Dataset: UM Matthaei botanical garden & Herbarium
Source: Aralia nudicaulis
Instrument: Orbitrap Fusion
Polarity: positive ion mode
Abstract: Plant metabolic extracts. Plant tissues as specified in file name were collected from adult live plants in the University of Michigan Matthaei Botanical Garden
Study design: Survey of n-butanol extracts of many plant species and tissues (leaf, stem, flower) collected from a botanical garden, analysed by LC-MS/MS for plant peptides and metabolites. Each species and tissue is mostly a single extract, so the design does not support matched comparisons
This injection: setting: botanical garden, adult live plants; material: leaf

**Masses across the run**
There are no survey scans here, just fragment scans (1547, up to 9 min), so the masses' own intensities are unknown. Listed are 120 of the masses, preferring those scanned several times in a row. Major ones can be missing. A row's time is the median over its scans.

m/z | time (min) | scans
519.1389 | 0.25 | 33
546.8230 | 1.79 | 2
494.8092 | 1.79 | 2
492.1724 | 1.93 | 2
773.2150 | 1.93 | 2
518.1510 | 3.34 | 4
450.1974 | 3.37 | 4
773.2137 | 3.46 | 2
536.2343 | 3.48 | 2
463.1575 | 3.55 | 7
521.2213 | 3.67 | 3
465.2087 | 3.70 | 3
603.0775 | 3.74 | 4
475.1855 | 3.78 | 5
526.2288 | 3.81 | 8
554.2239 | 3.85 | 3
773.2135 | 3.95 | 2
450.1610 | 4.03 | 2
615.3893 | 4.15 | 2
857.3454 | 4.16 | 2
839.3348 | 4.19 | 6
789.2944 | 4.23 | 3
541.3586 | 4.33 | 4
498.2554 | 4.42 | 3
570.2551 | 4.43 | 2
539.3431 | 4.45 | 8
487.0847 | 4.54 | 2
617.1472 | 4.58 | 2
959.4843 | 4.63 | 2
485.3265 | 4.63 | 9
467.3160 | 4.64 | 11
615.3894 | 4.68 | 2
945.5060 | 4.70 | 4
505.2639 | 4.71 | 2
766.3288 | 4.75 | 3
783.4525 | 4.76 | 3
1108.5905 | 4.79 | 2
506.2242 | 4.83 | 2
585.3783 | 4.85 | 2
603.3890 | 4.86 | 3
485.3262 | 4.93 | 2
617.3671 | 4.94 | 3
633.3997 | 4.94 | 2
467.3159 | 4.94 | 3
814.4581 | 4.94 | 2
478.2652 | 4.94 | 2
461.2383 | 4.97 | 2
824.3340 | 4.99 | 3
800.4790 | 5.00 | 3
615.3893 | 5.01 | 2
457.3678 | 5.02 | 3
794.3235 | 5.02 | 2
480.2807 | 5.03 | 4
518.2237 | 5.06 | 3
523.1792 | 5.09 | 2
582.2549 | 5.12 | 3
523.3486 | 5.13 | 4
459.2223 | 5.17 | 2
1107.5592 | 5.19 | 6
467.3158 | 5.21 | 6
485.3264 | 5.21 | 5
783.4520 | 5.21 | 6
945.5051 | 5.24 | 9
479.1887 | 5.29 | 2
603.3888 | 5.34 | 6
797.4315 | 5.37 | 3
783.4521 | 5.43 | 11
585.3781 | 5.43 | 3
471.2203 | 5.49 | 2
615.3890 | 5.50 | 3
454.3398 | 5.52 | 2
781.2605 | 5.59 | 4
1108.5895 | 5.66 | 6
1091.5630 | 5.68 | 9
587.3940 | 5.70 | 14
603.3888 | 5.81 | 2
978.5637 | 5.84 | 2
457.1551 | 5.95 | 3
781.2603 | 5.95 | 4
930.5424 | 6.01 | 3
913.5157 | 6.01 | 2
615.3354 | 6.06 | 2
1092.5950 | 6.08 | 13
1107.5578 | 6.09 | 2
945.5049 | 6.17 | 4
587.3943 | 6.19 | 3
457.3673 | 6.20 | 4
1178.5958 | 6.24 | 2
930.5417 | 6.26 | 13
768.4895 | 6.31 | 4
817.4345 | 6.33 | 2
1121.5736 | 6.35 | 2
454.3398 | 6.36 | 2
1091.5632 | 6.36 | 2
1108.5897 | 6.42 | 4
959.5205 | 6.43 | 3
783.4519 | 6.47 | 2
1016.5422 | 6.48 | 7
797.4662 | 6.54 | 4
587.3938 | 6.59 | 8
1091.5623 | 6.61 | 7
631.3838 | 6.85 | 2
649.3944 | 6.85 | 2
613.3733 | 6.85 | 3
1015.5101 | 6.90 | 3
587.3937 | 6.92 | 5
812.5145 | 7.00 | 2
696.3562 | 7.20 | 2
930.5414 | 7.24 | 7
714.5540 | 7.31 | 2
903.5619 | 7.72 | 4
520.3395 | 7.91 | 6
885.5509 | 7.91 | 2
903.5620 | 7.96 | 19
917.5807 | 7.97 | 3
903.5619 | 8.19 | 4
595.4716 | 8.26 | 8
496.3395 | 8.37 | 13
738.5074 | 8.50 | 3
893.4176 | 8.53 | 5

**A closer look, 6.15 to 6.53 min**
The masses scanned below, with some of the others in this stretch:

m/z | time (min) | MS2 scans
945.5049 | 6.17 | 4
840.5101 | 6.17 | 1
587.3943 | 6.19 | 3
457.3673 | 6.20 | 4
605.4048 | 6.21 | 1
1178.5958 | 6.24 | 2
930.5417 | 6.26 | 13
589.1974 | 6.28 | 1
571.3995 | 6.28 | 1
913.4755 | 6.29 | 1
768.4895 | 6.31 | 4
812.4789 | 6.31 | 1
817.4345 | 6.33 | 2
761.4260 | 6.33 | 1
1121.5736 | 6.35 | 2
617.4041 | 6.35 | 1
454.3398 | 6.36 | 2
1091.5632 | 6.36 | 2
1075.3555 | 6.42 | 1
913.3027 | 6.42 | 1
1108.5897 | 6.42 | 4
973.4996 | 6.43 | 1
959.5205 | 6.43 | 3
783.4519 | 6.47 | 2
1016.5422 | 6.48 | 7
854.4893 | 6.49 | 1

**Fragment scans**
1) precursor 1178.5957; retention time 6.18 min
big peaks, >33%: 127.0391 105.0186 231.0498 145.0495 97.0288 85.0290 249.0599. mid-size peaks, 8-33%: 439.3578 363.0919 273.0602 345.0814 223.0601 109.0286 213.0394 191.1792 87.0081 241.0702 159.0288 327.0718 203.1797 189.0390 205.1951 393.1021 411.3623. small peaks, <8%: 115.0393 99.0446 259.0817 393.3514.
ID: C56H92NO25+; most likely C56H88O25 as [M+NH4]+. No structure assigned. Estimated probability 0.99. Likely class: Prenol lipids.
Peak formulas, by exact mass: 439.3578 = C30H47O2+; 411.3623 = C29H47O+; 393.3514 = C29H45+; 393.1021 = C15H21O12+; 363.0919 = C14H19O11+; 345.0814 = C14H17O10+; 327.0718 = C14H15O9+; 273.0602 = C11H13O8+; 259.0817 = C11H15O7+; 249.0599 = C9H13O8+; 241.0702 = C11H13O6+; 231.0498 = C9H11O7+; 223.0601 = C11H11O5+; 213.0394 = C9H9O6+; 205.1951 = C15H25+; 189.0390 = C7H9O6+; 159.0288 = C6H7O5+; 115.0393 = C5H7O3+; 109.0286 = C6H5O2+; 105.0186 = C3H5O4+; 99.0446 = C5H7O2+; 97.0288 = C5H5O2+; 87.0081 = C3H3O3+; 85.0290 = C4H5O2+

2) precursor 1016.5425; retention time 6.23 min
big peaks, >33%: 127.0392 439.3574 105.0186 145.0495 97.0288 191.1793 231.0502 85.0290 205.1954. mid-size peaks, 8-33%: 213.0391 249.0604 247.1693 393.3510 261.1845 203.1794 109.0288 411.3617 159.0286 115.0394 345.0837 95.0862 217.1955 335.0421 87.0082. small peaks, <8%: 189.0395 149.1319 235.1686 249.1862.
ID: C50H82NO20+; most likely C50H78O20 as [M+NH4]+. No structure assigned. Estimated probability 0.97. Likely class: Prenol lipids.
Peak formulas, by exact mass: 439.3574 = C30H47O2+; 411.3617 = C29H47O+; 393.3510 = C29H45+; 345.0837 = C17H15NO7+•; 261.1845 = C17H25O2+; 249.1862 = C16H25O2+; 249.0604 = C9H13O8+; 247.1693 = C16H23O2+; 235.1686 = C15H23O2+; 231.0502 = C9H11O7+; 217.1955 = C16H25+; 213.0391 = C9H9O6+; 205.1954 = C15H25+; 189.0395 = C7H9O6+; 159.0286 = C6H7O5+; 115.0394 = C5H7O3+; 109.0288 = C6H5O2+; 105.0186 = C3H5O4+; 97.0288 = C5H5O2+; 95.0862 = C7H11+; 87.0082 = C3H3O3+; 85.0290 = C4H5O2+

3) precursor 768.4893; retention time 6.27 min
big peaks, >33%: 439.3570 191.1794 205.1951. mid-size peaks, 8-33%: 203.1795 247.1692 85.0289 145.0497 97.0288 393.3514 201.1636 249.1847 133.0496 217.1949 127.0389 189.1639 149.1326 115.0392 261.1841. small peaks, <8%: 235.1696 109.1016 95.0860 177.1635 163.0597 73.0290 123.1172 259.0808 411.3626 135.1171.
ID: Level 3: related to the [M+NH4]+ ion of Zingibroside R1, CC1(C)CCC2(C(=O)O)CCC3(C)C(=CCC4C5(C)CCC(OC6OC(C(=O)O)C(O)C(O)C6OC6OC(CO)C(O)C(O)C6O)C(C)(C)C5CCC43C)C2C1, with -CO2 (-43.9898 Da). Ion C41H70NO12+, neutral C41H66O12. Most simply a carboxyl group missing, position undetermined. The scaffold is a hypothesis.
Peak formulas, by exact mass: 439.3570 = C30H47O2+; 393.3514 = C29H45+; 261.1841 = C17H25O2+; 249.1847 = C16H25O2+; 247.1692 = C16H23O2+; 235.1696 = C15H23O2+; 217.1949 = C16H25+; 205.1951 = C15H25+; 163.0597 = C6H11O5+; 123.1172 = C9H15+; 115.0392 = C5H7O3+; 109.1016 = C8H13+; 97.0288 = C5H5O2+; 95.0860 = C7H11+; 85.0289 = C4H5O2+

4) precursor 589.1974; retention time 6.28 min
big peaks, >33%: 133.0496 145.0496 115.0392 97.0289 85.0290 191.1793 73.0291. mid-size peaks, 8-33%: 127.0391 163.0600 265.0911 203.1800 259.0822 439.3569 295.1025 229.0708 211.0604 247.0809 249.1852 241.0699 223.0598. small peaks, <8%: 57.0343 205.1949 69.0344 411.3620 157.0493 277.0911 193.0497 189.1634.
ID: Composition C22H37O18+; not identified further. Estimated probability 0.98.
Peak formulas, by exact mass: 295.1025 = C11H19O9+; 277.0911 = C11H17O8+; 265.0911 = C10H17O8+; 259.0822 = C11H15O7+; 249.1852 = C16H25O2+; 247.0809 = C10H15O7+; 241.0699 = C11H13O6+; 229.0708 = C10H13O6+; 223.0598 = C11H11O5+; 211.0604 = C10H11O5+; 205.1949 = C15H25+; 193.0497 = C10H9O4+; 163.0600 = C6H11O5+; 157.0493 = C7H9O4+; 133.0496 = C5H9O4+; 115.0392 = C5H7O3+; 97.0289 = C5H5O2+; 85.0290 = C4H5O2+; 73.0291 = C3H5O2+; 69.0344 = C4H5O+; 57.0343 = C3H5O+

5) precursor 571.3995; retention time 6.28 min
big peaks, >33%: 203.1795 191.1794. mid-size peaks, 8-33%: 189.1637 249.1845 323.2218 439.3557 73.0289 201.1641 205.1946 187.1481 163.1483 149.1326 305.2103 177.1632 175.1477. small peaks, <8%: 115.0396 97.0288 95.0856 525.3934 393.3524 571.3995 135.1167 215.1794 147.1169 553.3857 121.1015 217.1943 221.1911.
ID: Level 3: related to the [M+H-H2O]+ ion of Ursolic acid, CC1CCC2(C(=O)O)CCC3(C)C(=CCC4C5(C)CCC(O)C(C)(C)C5CCC43C)C2C1C, with +C5H8O4 (+132.0423 Da). Ion formula C35H55O6+. The formula is firmer than the structure.
Peak formulas, by exact mass: 571.3995 = C35H55O6+ precursor; 525.3934 = C34H53O4+ (CH2O2 lost); 439.3557 = C30H47O2+; 393.3524 = C29H45+; 323.2218 = C19H31O4+; 249.1845 = C16H25O2+; 221.1911 = C15H25O+; 217.1943 = C16H25+; 215.1794 = C16H23+; 205.1946 = C15H25+; 187.1481 = C14H19+; 175.1477 = C13H19+; 147.1169 = C11H15+; 95.0856 = C7H11+

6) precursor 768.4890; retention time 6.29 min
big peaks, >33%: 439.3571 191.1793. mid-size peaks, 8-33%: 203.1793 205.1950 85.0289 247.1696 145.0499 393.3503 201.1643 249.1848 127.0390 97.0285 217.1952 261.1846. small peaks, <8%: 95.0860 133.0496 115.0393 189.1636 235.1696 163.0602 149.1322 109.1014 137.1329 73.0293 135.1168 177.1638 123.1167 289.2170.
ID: Level 3: related to the [M+NH4]+ ion of Zingibroside R1, CC1(C)CCC2(C(=O)O)CCC3(C)C(=CCC4C5(C)CCC(OC6OC(C(=O)O)C(O)C(O)C6OC6OC(CO)C(O)C(O)C6O)C(C)(C)C5CCC43C)C2C1, with -CO2 (-43.9898 Da). That gives C41H66O12 ([M+NH4]+). Likely change: a carboxyl group missing. The scaffold is a hypothesis.
Peak formulas, by exact mass: 439.3571 = C30H47O2+; 393.3503 = C29H45+; 261.1846 = C17H25O2+; 249.1848 = C16H25O2+; 247.1696 = C16H23O2+; 235.1696 = C15H23O2+; 217.1952 = C16H25+; 205.1950 = C15H25+; 163.0602 = C6H11O5+; 137.1329 = C10H17+; 123.1167 = C9H15+; 115.0393 = C5H7O3+; 109.1014 = C8H13+; 97.0285 = C5H5O2+; 95.0860 = C7H11+; 85.0289 = C4H5O2+

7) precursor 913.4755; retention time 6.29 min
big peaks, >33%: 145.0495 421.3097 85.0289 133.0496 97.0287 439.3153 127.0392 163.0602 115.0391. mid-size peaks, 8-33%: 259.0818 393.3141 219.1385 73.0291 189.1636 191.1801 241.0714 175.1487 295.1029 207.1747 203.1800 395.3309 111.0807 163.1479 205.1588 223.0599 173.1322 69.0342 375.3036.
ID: Best ion formula, uncertain: C46H73O18+. A better scan would help confirm this. Estimated probability 0.90.
Peak formulas, by exact mass: 421.3097 = C29H41O2+; 395.3309 = C28H43O+; 393.3141 = C28H41O+; 375.3036 = C28H39+; 295.1029 = C11H19O9+; 259.0818 = C11H15O7+; 241.0714 = C11H13O6+; 223.0599 = C11H11O5+; 219.1385 = C14H19O2+; 207.1747 = C14H23O+; 205.1588 = C14H21O+; 175.1487 = C13H19+; 173.1322 = C13H17+; 163.0602 = C6H11O5+; 133.0496 = C5H9O4+; 115.0391 = C5H7O3+; 111.0807 = C7H11O+; 97.0287 = C5H5O2+; 85.0289 = C4H5O2+; 73.0291 = C3H5O2+; 69.0342 = C4H5O+

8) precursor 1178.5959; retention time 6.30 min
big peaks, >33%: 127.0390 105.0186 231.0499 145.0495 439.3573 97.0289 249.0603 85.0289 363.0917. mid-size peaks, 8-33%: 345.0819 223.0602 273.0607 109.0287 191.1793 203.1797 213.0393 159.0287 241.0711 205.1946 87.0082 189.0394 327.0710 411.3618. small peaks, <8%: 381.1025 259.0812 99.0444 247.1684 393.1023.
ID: C56H92NO25+; most likely C56H88O25 as [M+NH4]+. No structure assigned. Estimated probability 0.99. Likely class: Prenol lipids.
Peak formulas, by exact mass: 439.3573 = C30H47O2+; 411.3618 = C29H47O+; 393.1023 = C15H21O12+; 381.1025 = C14H21O12+; 363.0917 = C14H19O11+; 345.0819 = C14H17O10+; 327.0710 = C14H15O9+; 273.0607 = C11H13O8+; 259.0812 = C11H15O7+; 249.0603 = C9H13O8+; 247.1684 = C16H23O2+; 241.0711 = C11H13O6+; 231.0499 = C9H11O7+; 223.0602 = C11H11O5+; 213.0393 = C9H9O6+; 205.1946 = C15H25+; 189.0394 = C7H9O6+; 159.0287 = C6H7O5+; 109.0287 = C6H5O2+; 105.0186 = C3H5O4+; 99.0444 = C5H7O2+; 97.0289 = C5H5O2+; 87.0082 = C3H3O3+; 85.0289 = C4H5O2+

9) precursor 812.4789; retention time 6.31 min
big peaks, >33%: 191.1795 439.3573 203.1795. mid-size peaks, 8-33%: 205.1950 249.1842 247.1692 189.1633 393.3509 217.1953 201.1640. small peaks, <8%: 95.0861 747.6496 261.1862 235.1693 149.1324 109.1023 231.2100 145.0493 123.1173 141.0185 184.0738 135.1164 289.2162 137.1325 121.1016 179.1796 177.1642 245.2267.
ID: C42H70NO14+; most likely C42H66O14 as [M+NH4]+. No structure assigned. Estimated probability 0.99. Likely class: Prenol lipids.
Chance of each structure for C42H66O14 [M+NH4]+: Calendulaglycoside E, CC1(C)CCC2(C(=O)O)CCC3(C)C(=CCC4C5(C)CCC(OC6OC(C(=O)O)C(OC7OC(CO)C(O)C(O)C7O)C(O)C6O)C(C)(C)C5CCC43C)C2C1 0.07; CC1(C)CCC2(C(=O)O)CCC3(C)C(=CCC4C5(C)CCC(OC6OC(CO)C(O)C(O)C6OC6OC(C(=O)O)C(O)C(O)C6O)C(C)(C)C5CCC43C)C2C1 0.04; not listed 0.89
Peak formulas, by exact mass: 439.3573 = C30H47O2+; 393.3509 = C29H45+; 261.1862 = C17H25O2+; 249.1842 = C16H25O2+; 247.1692 = C16H23O2+; 235.1693 = C15H23O2+; 231.2100 = C17H27+; 217.1953 = C16H25+; 205.1950 = C15H25+; 141.0185 = C6H5O4+; 123.1173 = C9H15+; 95.0861 = C7H11+

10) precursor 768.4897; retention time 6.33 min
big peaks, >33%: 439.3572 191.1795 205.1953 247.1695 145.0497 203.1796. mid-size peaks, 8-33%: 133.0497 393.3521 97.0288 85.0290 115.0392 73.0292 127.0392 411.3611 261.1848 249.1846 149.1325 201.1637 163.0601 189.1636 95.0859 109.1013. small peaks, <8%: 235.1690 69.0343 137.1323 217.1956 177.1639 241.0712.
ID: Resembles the [M+NH4]+ spectrum of Zingibroside R1 (CC1(C)CCC2(C(=O)O)CCC3(C)C(=CCC4C5(C)CCC(OC6OC(C(=O)O)C(O)C(O)C6OC6OC(CO)C(O)C(O)C6O)C(C)(C)C5CCC43C)C2C1, m/z 812.4791); the precursor differs by -CO2. Ion C41H70NO12+, neutral C41H66O12. Treat the relationship as a lead only.
Peak formulas, by exact mass: 439.3572 = C30H47O2+; 393.3521 = C29H45+; 261.1848 = C17H25O2+; 249.1846 = C16H25O2+; 247.1695 = C16H23O2+; 235.1690 = C15H23O2+; 217.1956 = C16H25+; 205.1953 = C15H25+; 163.0601 = C6H11O5+; 137.1323 = C10H17+; 115.0392 = C5H7O3+; 109.1013 = C8H13+; 97.0288 = C5H5O2+; 95.0859 = C7H11+; 85.0290 = C4H5O2+

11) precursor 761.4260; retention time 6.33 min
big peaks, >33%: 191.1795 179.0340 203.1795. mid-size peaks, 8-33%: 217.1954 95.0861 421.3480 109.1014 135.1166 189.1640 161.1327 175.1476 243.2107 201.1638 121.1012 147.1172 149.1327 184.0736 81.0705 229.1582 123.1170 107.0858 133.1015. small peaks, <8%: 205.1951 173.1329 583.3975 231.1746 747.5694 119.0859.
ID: Low-mass fragments fit 173.1329 C13H17+, 161.1327 C12H17+, 147.1172 C11H15+, 133.1015 C10H13+, 123.1170 C9H15+, 119.0859 C9H11+, 109.1014 C8H13+, 107.0858 C8H11+, 95.0861 C7H11+, 81.0705 C6H9+. Formula: undetermined. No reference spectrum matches.

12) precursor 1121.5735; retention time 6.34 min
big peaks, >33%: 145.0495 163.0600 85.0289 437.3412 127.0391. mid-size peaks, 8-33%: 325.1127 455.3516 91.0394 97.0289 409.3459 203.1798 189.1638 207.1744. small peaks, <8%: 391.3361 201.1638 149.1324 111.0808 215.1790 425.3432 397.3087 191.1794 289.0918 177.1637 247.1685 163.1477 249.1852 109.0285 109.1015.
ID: Tentatively CC1(C)CCC2(C(=O)O)CCC3(C)C(=CCC4C5(C)CCC(OC6OC(CO)C(O)C(OC7OC(CO)C(O)C(OC8OC(CO)C(O)C(O)C8O)C7O)C6OC6OC(CO)C(O)C(O)C6O)C(C)(CO)C5CCC43C)C2C1 or a related isomer (C54H88O24, [M+H]+). Estimated probability 0.52. Likely class: Prenol lipids.
Peak formulas, by exact mass: 455.3516 = C30H47O3+; 437.3412 = C30H45O2+; 425.3432 = C29H45O2+; 409.3459 = C29H45O+; 397.3087 = C27H41O2+; 391.3361 = C29H43+; 325.1127 = C12H21O10+; 215.1790 = C16H23+; 207.1744 = C14H23O+; 163.0600 = C6H11O5+; 111.0808 = C7H11O+; 97.0289 = C5H5O2+; 91.0394 = C3H7O3+; 85.0289 = C4H5O2+

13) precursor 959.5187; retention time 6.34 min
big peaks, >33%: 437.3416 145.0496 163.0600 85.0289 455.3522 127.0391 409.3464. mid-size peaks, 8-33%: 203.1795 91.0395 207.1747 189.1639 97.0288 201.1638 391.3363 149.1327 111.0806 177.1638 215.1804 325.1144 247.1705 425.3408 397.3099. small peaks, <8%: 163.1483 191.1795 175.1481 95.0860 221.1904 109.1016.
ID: [M+H]+ of C48H78O19: 3-Glu(1-2)Glu-28-Glu Hederagenin (NMR), CC1(C)CCC2(C(=O)OC3OC(CO)C(O)C(O)C3O)CCC3(C)C(=CCC4C5(C)CCC(OC6OC(CO)C(O)C(O)C6OC6OC(CO)C(O)C(O)C6O)C(C)(CO)C5CCC43C)C2C1, or an isomer much like it. Estimated probability 0.92. Likely class: Prenol lipids.
Peak formulas, by exact mass: 455.3522 = C30H47O3+; 437.3416 = C30H45O2+; 425.3408 = C29H45O2+; 409.3464 = C29H45O+; 397.3099 = C27H41O2+; 391.3363 = C29H43+; 325.1144 = C12H21O10+; 247.1705 = C16H23O2+; 221.1904 = C15H25O+; 215.1804 = C16H23+; 207.1747 = C14H23O+; 175.1481 = C13H19+; 163.0600 = C6H11O5+; 111.0806 = C7H11O+; 109.1016 = C8H13+; 97.0288 = C5H5O2+; 95.0860 = C7H11+; 91.0395 = C3H7O3+; 85.0289 = C4H5O2+

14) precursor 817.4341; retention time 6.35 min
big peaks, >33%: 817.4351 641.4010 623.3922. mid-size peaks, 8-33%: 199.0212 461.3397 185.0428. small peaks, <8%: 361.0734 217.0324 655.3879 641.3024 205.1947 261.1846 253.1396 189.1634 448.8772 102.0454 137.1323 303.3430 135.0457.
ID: Comes out with scan 9, and together they fit one molecule, C42H66O14, as [M+NH4]+ there and [M+Na]+ here. [M+Na]+ of C42H66O14; probably Wedelin, CC1(C)CCC2(C(=O)OC3OC(CO)C(O)C(O)C3O)CCC3(C)C(=CCC4C5(C)CCC(OC6OC(C(=O)O)C(O)C(O)C6O)C(C)(C)C5CCC43C)C2C1 or a near isomer. Estimated probability 0.72. Likely class: Prenol lipids.
Chance of each structure for C42H66O14 [M+Na]+: Wedelin, CC1(C)CCC2(C(=O)OC3OC(CO)C(O)C(O)C3O)CCC3(C)C(=CCC4C5(C)CCC(OC6OC(C(=O)O)C(O)C(O)C6O)C(C)(C)C5CCC43C)C2C1 0.06; CC1CCC2(C(=O)OC3OC(CO)C(O)C(O)C3O)CCC3(C)C(=CCC4C5(C)CCC(OC6OC(C(=O)O)C(O)C(O)C6O)C(C)(C)C5CCC43C)C2C1C 0.04; not listed 0.90
Peak formulas, by exact mass: 817.4351 = C42H66NaO14+ precursor; 641.4010 = C36H58NaO8+; 361.0734 = C12H18NaO11+; 261.1846 = C17H25O2+; 217.0324 = C6H10NaO7+; 205.1947 = C15H25+; 199.0212 = C6H8NaO6+; 185.0428 = C6H10NaO5+; 137.1323 = C10H17+

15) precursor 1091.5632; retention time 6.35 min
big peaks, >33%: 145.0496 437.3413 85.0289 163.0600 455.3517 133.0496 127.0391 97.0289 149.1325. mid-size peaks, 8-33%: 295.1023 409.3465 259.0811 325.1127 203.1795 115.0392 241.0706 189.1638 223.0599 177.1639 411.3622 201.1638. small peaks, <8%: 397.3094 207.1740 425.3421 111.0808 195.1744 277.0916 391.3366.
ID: Tentatively CC1(C)CCC2(C(=O)OC3OC(COC4OC(CO)C(O)C(O)C4O)C(O)C(O)C3O)CCC3(C)C(=CCC4C5(C)CCC(OC6OC(CO)C(O)C(OC7OCC(O)C(O)C7O)C6O)C(C)(CO)C5CCC43C)C2C1 or a related isomer (C53H86O23, [M+H]+). Estimated probability 0.53. Likely class: Prenol lipids.
Peak formulas, by exact mass: 455.3517 = C30H47O3+; 437.3413 = C30H45O2+; 425.3421 = C29H45O2+; 411.3622 = C29H47O+; 409.3465 = C29H45O+; 397.3094 = C27H41O2+; 391.3366 = C29H43+; 325.1127 = C12H21O10+; 295.1023 = C11H19O9+; 277.0916 = C11H17O8+; 259.0811 = C11H15O7+; 241.0706 = C11H13O6+; 223.0599 = C11H11O5+; 207.1740 = C14H23O+; 195.1744 = C13H23O+; 163.0600 = C6H11O5+; 133.0496 = C5H9O4+; 115.0392 = C5H7O3+; 111.0808 = C7H11O+; 97.0289 = C5H5O2+; 85.0289 = C4H5O2+

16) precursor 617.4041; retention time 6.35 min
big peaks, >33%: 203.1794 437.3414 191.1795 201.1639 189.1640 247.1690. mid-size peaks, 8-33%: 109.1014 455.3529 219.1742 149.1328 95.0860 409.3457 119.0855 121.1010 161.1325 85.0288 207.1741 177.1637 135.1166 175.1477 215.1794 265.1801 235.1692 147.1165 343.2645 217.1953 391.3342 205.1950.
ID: C36H57O8+; most likely C36H58O9 as [M+H-H2O]+. No structure assigned. Estimated probability 0.82. Likely class: Prenol lipids.
Chance of each structure for C36H58O9 [M+H-H2O]+: hederagenin 28-O-glucopyranosyl ester, CC1(C)CCC2(C(=O)OC3OC(CO)C(O)C(O)C3O)CCC3(C)C(=CCC4C5(C)CCC(O)C(C)(CO)C5CCC43C)C2C1 0.07; Hederoside B, CC1(C)CCC2(C(=O)O)CCC3(C)C(=CCC4C5(C)CCC(OC6OC(CO)C(O)C(O)C6O)C(C)(CO)C5CCC43C)C2C1 0.06; not listed 0.87
Peak formulas, by exact mass: 455.3529 = C30H47O3+; 437.3414 = C30H45O2+; 409.3457 = C29H45O+; 343.2645 = C23H35O2+; 265.1801 = C16H25O3+; 247.1690 = C16H23O2+; 235.1692 = C15H23O2+; 219.1742 = C15H23O+; 217.1953 = C16H25+; 215.1794 = C16H23+; 207.1741 = C14H23O+; 205.1950 = C15H25+; 175.1477 = C13H19+; 161.1325 = C12H17+; 147.1165 = C11H15+; 119.0855 = C9H11+; 109.1014 = C8H13+; 95.0860 = C7H11+; 85.0288 = C4H5O2+

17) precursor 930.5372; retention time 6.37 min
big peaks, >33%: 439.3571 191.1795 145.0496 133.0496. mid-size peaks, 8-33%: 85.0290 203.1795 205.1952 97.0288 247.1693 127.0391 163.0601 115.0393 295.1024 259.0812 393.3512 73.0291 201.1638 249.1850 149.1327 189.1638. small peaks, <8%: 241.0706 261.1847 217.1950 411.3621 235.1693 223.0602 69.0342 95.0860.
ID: Tentatively CC1(C)CCC2(C(=O)O)CCC3(C)C(=CCC4C5(C)CCC(OC6OC(COC7OCC(O)C(O)C7O)C(O)C(O)C6OC6OC(CO)C(O)C(O)C6O)C(C)(C)C5CCC43C)C2C1 or a related isomer (C47H76O17, [M+NH4]+). Estimated probability 0.53.
Peak formulas, by exact mass: 439.3571 = C30H47O2+; 411.3621 = C29H47O+; 393.3512 = C29H45+; 295.1024 = C11H19O9+; 261.1847 = C17H25O2+; 259.0812 = C11H15O7+; 249.1850 = C16H25O2+; 247.1693 = C16H23O2+; 241.0706 = C11H13O6+; 235.1693 = C15H23O2+; 223.0602 = C11H11O5+; 217.1950 = C16H25+; 205.1952 = C15H25+; 163.0601 = C6H11O5+; 133.0496 = C5H9O4+; 115.0393 = C5H7O3+; 97.0288 = C5H5O2+; 95.0860 = C7H11+; 85.0290 = C4H5O2+; 73.0291 = C3H5O2+; 69.0342 = C4H5O+

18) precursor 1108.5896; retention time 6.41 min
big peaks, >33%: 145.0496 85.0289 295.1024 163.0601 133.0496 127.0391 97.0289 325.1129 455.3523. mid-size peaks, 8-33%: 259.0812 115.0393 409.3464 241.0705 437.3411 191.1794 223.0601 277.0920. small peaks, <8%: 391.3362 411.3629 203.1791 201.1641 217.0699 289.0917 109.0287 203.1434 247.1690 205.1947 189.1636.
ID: Elutes with scan 15, and together they fit one molecule, C53H86O23, as [M+H]+ there and [M+NH4]+ here. Tentatively CC1(C)CCC2(C(=O)OC3OC(COC4OC(CO)C(O)C(O)C4O)C(O)C(O)C3O)CCC3(C)C(=CCC4C5(C)CCC(OC6OC(CO)C(O)C(OC7OCC(O)C(O)C7O)C6O)C(C)(CO)C5CCC43C)C2C1 or a related isomer (C53H86O23, [M+NH4]+). Estimated probability 0.51. Likely class: Prenol lipids.
Peak formulas, by exact mass: 455.3523 = C30H47O3+; 437.3411 = C30H45O2+; 411.3629 = C29H47O+; 409.3464 = C29H45O+; 391.3362 = C29H43+; 325.1129 = C12H21O10+; 295.1024 = C11H19O9+; 277.0920 = C11H17O8+; 259.0812 = C11H15O7+; 241.0705 = C11H13O6+; 223.0601 = C11H11O5+; 163.0601 = C6H11O5+; 133.0496 = C5H9O4+; 115.0393 = C5H7O3+; 97.0289 = C5H5O2+; 85.0289 = C4H5O2+

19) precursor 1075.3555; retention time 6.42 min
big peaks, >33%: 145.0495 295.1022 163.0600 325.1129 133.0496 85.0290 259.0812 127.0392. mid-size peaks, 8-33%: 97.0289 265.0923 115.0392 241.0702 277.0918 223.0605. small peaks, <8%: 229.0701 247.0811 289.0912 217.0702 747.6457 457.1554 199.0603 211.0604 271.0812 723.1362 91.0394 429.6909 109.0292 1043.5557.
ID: Low-mass fragments fit 115.0392 C5H7O3+, 97.0289 C5H5O2+, 85.0290 C4H5O2+. Formula: undetermined. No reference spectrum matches.

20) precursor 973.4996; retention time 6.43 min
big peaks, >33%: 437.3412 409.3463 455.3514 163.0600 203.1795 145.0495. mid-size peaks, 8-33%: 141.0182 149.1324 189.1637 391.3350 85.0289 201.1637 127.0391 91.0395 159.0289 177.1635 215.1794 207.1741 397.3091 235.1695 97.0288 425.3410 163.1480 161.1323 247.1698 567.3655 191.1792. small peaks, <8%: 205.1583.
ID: Tentatively CC1(C)CCC2(C(=O)OC3OC(CO)C(O)C(O)C3O)CCC3(C)C(=CCC4C5(C)CCC(OC6OC(CO)C(O)C(OC7OC(C(=O)O)C(O)C(O)C7O)C6O)C(C)(CO)C5CCC43C)C2C1 or a related isomer (C48H76O20, [M+H]+). Estimated probability 0.52. Likely class: Prenol lipids.
Peak formulas, by exact mass: 455.3514 = C30H47O3+; 437.3412 = C30H45O2+; 425.3410 = C29H45O2+; 409.3463 = C29H45O+; 397.3091 = C27H41O2+; 391.3350 = C29H43+; 247.1698 = C16H23O2+; 235.1695 = C15H23O2+; 215.1794 = C16H23+; 207.1741 = C14H23O+; 205.1583 = C14H21O+; 163.0600 = C6H11O5+; 161.1323 = C12H17+; 159.0289 = C6H7O5+; 141.0182 = C6H5O4+; 97.0288 = C5H5O2+; 91.0395 = C3H7O3+; 85.0289 = C4H5O2+

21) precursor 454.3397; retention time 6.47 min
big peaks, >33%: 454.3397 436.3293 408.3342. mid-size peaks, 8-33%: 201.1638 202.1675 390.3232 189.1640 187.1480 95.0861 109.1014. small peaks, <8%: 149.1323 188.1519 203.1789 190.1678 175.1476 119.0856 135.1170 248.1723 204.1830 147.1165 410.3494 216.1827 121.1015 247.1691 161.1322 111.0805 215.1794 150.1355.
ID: Composition C30H45O3+; not identified further. The selected precursor is its M+1 isotope peak.

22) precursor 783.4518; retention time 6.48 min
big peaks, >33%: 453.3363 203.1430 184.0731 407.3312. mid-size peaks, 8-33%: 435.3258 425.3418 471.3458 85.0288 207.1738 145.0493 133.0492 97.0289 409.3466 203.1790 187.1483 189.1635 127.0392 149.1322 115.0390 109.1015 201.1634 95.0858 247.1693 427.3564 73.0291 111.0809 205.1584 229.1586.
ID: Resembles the [M+H]+ spectrum of Cauloside C (CC1(C)CCC2(C(=O)O)CCC3(C)C(=CCC4C5(C)CCC(OC6OCC(O)C(O)C6OC6OC(CO)C(O)C(O)C6O)C(C)(CO)C5CCC43C)C2C1, m/z 767.4576); the precursor differs by +O. So [M+H]+ of C41H66O14. Treat the relationship as a lead only.
Peak formulas, by exact mass: 471.3458 = C30H47O4+; 453.3363 = C30H45O3+; 425.3418 = C29H45O2+; 409.3466 = C29H45O+; 407.3312 = C29H43O+; 247.1693 = C16H23O2+; 207.1738 = C14H23O+; 205.1584 = C14H21O+; 203.1430 = C14H19O+; 187.1483 = C14H19+; 133.0492 = C5H9O4+; 115.0390 = C5H7O3+; 111.0809 = C7H11O+; 109.1015 = C8H13+; 97.0289 = C5H5O2+; 95.0858 = C7H11+; 85.0288 = C4H5O2+; 73.0291 = C3H5O2+

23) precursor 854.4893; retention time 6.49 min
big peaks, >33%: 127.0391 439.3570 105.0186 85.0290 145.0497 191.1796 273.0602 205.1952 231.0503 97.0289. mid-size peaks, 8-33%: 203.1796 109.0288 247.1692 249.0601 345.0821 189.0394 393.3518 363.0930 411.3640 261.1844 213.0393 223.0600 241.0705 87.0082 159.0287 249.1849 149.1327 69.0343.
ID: C44H72NO15+; most likely C44H68O15 as [M+NH4]+. No structure assigned. Estimated probability 0.99. Likely class: Prenol lipids.
Peak formulas, by exact mass: 439.3570 = C30H47O2+; 411.3640 = C29H47O+; 393.3518 = C29H45+; 363.0930 = C14H19O11+; 345.0821 = C14H17O10+; 273.0602 = C11H13O8+; 261.1844 = C17H25O2+; 249.1849 = C16H25O2+; 249.0601 = C9H13O8+; 247.1692 = C16H23O2+; 241.0705 = C11H13O6+; 231.0503 = C9H11O7+; 223.0600 = C11H11O5+; 213.0393 = C9H9O6+; 205.1952 = C15H25+; 189.0394 = C7H9O6+; 159.0287 = C6H7O5+; 109.0288 = C6H5O2+; 105.0186 = C3H5O4+; 97.0289 = C5H5O2+; 87.0082 = C3H3O3+; 85.0290 = C4H5O2+; 69.0343 = C4H5O+

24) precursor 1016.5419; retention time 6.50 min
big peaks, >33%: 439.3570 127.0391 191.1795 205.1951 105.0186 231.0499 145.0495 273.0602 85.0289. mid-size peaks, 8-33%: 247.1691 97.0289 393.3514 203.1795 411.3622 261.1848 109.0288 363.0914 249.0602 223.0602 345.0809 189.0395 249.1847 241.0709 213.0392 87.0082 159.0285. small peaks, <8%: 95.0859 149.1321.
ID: C50H82NO20+; most likely C50H78O20 as [M+NH4]+. No structure assigned. Estimated probability 0.98. Likely class: Prenol lipids.
Peak formulas, by exact mass: 439.3570 = C30H47O2+; 411.3622 = C29H47O+; 393.3514 = C29H45+; 363.0914 = C14H19O11+; 345.0809 = C14H17O10+; 273.0602 = C11H13O8+; 261.1848 = C17H25O2+; 249.1847 = C16H25O2+; 249.0602 = C9H13O8+; 247.1691 = C16H23O2+; 241.0709 = C11H13O6+; 231.0499 = C9H11O7+; 223.0602 = C11H11O5+; 213.0392 = C9H9O6+; 205.1951 = C15H25+; 189.0395 = C7H9O6+; 159.0285 = C6H7O5+; 109.0288 = C6H5O2+; 105.0186 = C3H5O4+; 97.0289 = C5H5O2+; 95.0859 = C7H11+; 87.0082 = C3H3O3+; 85.0289 = C4H5O2+

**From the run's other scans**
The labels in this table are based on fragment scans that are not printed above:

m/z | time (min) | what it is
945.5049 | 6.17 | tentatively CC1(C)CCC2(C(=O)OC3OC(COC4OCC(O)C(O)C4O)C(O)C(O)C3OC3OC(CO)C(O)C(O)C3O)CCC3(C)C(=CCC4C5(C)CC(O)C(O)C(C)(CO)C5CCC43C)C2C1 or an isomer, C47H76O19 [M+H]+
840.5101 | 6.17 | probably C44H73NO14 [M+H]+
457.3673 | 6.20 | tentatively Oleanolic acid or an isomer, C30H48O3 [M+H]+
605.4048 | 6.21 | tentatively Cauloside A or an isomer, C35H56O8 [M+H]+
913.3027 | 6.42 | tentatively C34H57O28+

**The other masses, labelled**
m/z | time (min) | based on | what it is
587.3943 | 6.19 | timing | probably [M+H-H2O]+ of the molecule that gives 605.4048 (tentatively Cauloside A or an isomer)
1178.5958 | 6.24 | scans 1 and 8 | probably C56H88O25 [M+NH4]+
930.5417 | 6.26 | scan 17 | tentatively CC1(C)CCC2(C(=O)O)CCC3(C)C(=CCC4C5(C)CCC(OC6OC(COC7OCC(O)C(O)C7O)C(O)C(O)C6OC6OC(CO)C(O)C(O)C6O)C(C)(C)C5CCC43C)C2C1 or an isomer, C47H76O17 [M+NH4]+
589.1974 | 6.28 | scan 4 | C22H37O18+
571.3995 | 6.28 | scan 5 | C35H55O6+
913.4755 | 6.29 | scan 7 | tentatively C46H73O18+
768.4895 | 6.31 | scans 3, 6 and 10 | probably C41H66O12 [M+NH4]+
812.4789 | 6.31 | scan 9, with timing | probably [M+NH4]+ of the molecule that gives 817.4345 (likely Wedelin or an isomer)
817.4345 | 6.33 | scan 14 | likely Wedelin or an isomer, C42H66O14 [M+Na]+
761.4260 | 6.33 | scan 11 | not assigned
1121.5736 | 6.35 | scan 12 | tentatively CC1(C)CCC2(C(=O)O)CCC3(C)C(=CCC4C5(C)CCC(OC6OC(CO)C(O)C(OC7OC(CO)C(O)C(OC8OC(CO)C(O)C(O)C8O)C7O)C6OC6OC(CO)C(O)C(O)C6O)C(C)(CO)C5CCC43C)C2C1 or an isomer, C54H88O24 [M+H]+
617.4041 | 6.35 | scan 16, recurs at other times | probably C36H58O9 [M+H-H2O]+ (perhaps background, or a peak's tail)
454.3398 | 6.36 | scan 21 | perhaps an isotope peak of C30H45O3+
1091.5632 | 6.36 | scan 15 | tentatively CC1(C)CCC2(C(=O)OC3OC(COC4OC(CO)C(O)C(O)C4O)C(O)C(O)C3O)CCC3(C)C(=CCC4C5(C)CCC(OC6OC(CO)C(O)C(OC7OCC(O)C(O)C7O)C6O)C(C)(CO)C5CCC43C)C2C1 or an isomer, C53H86O23 [M+H]+
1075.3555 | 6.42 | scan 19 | not assigned
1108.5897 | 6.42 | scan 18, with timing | probably [M+NH4]+ of the molecule that gives 1091.5632 (C53H86O23)
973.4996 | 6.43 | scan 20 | tentatively CC1(C)CCC2(C(=O)OC3OC(CO)C(O)C(O)C3O)CCC3(C)C(=CCC4C5(C)CCC(OC6OC(CO)C(O)C(OC7OC(C(=O)O)C(O)C(O)C7O)C6O)C(C)(CO)C5CCC43C)C2C1 or an isomer, C48H76O20 [M+H]+
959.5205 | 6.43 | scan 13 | 3-Glu(1-2)Glu-28-Glu Hederagenin (NMR) or an isomer, C48H78O19 [M+H]+
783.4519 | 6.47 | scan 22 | probably C41H66O14 [M+H]+
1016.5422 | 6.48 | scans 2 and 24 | probably C50H78O20 [M+NH4]+
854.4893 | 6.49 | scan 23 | probably C44H68O15 [M+NH4]+

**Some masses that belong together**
- At 6.21 min, 2 masses probably come from one molecule, tentatively Cauloside A or an isomer (C35H56O8): 605.4048 [M+H]+ and 587.3943 [M+H-H2O]+.
- At 6.33 min, 2 masses probably come from one molecule, likely Wedelin or an isomer (C42H66O14): 817.4345 [M+Na]+ and 812.4789 [M+NH4]+.
- At 6.36 min, 2 masses probably come from one molecule, tentatively CC1(C)CCC2(C(=O)OC3OC(COC4OC(CO)C(O)C(O)C4O)C(O)C(O)C3O)CCC3(C)C(=CCC4C5(C)CCC(OC6OC(CO)C(O)C(OC7OCC(O)C(O)C7O)C6O)C(C)(CO)C5CCC43C)C2C1 or an isomer (C53H86O23): 1091.5632 [M+H]+ and 1108.5897 [M+NH4]+.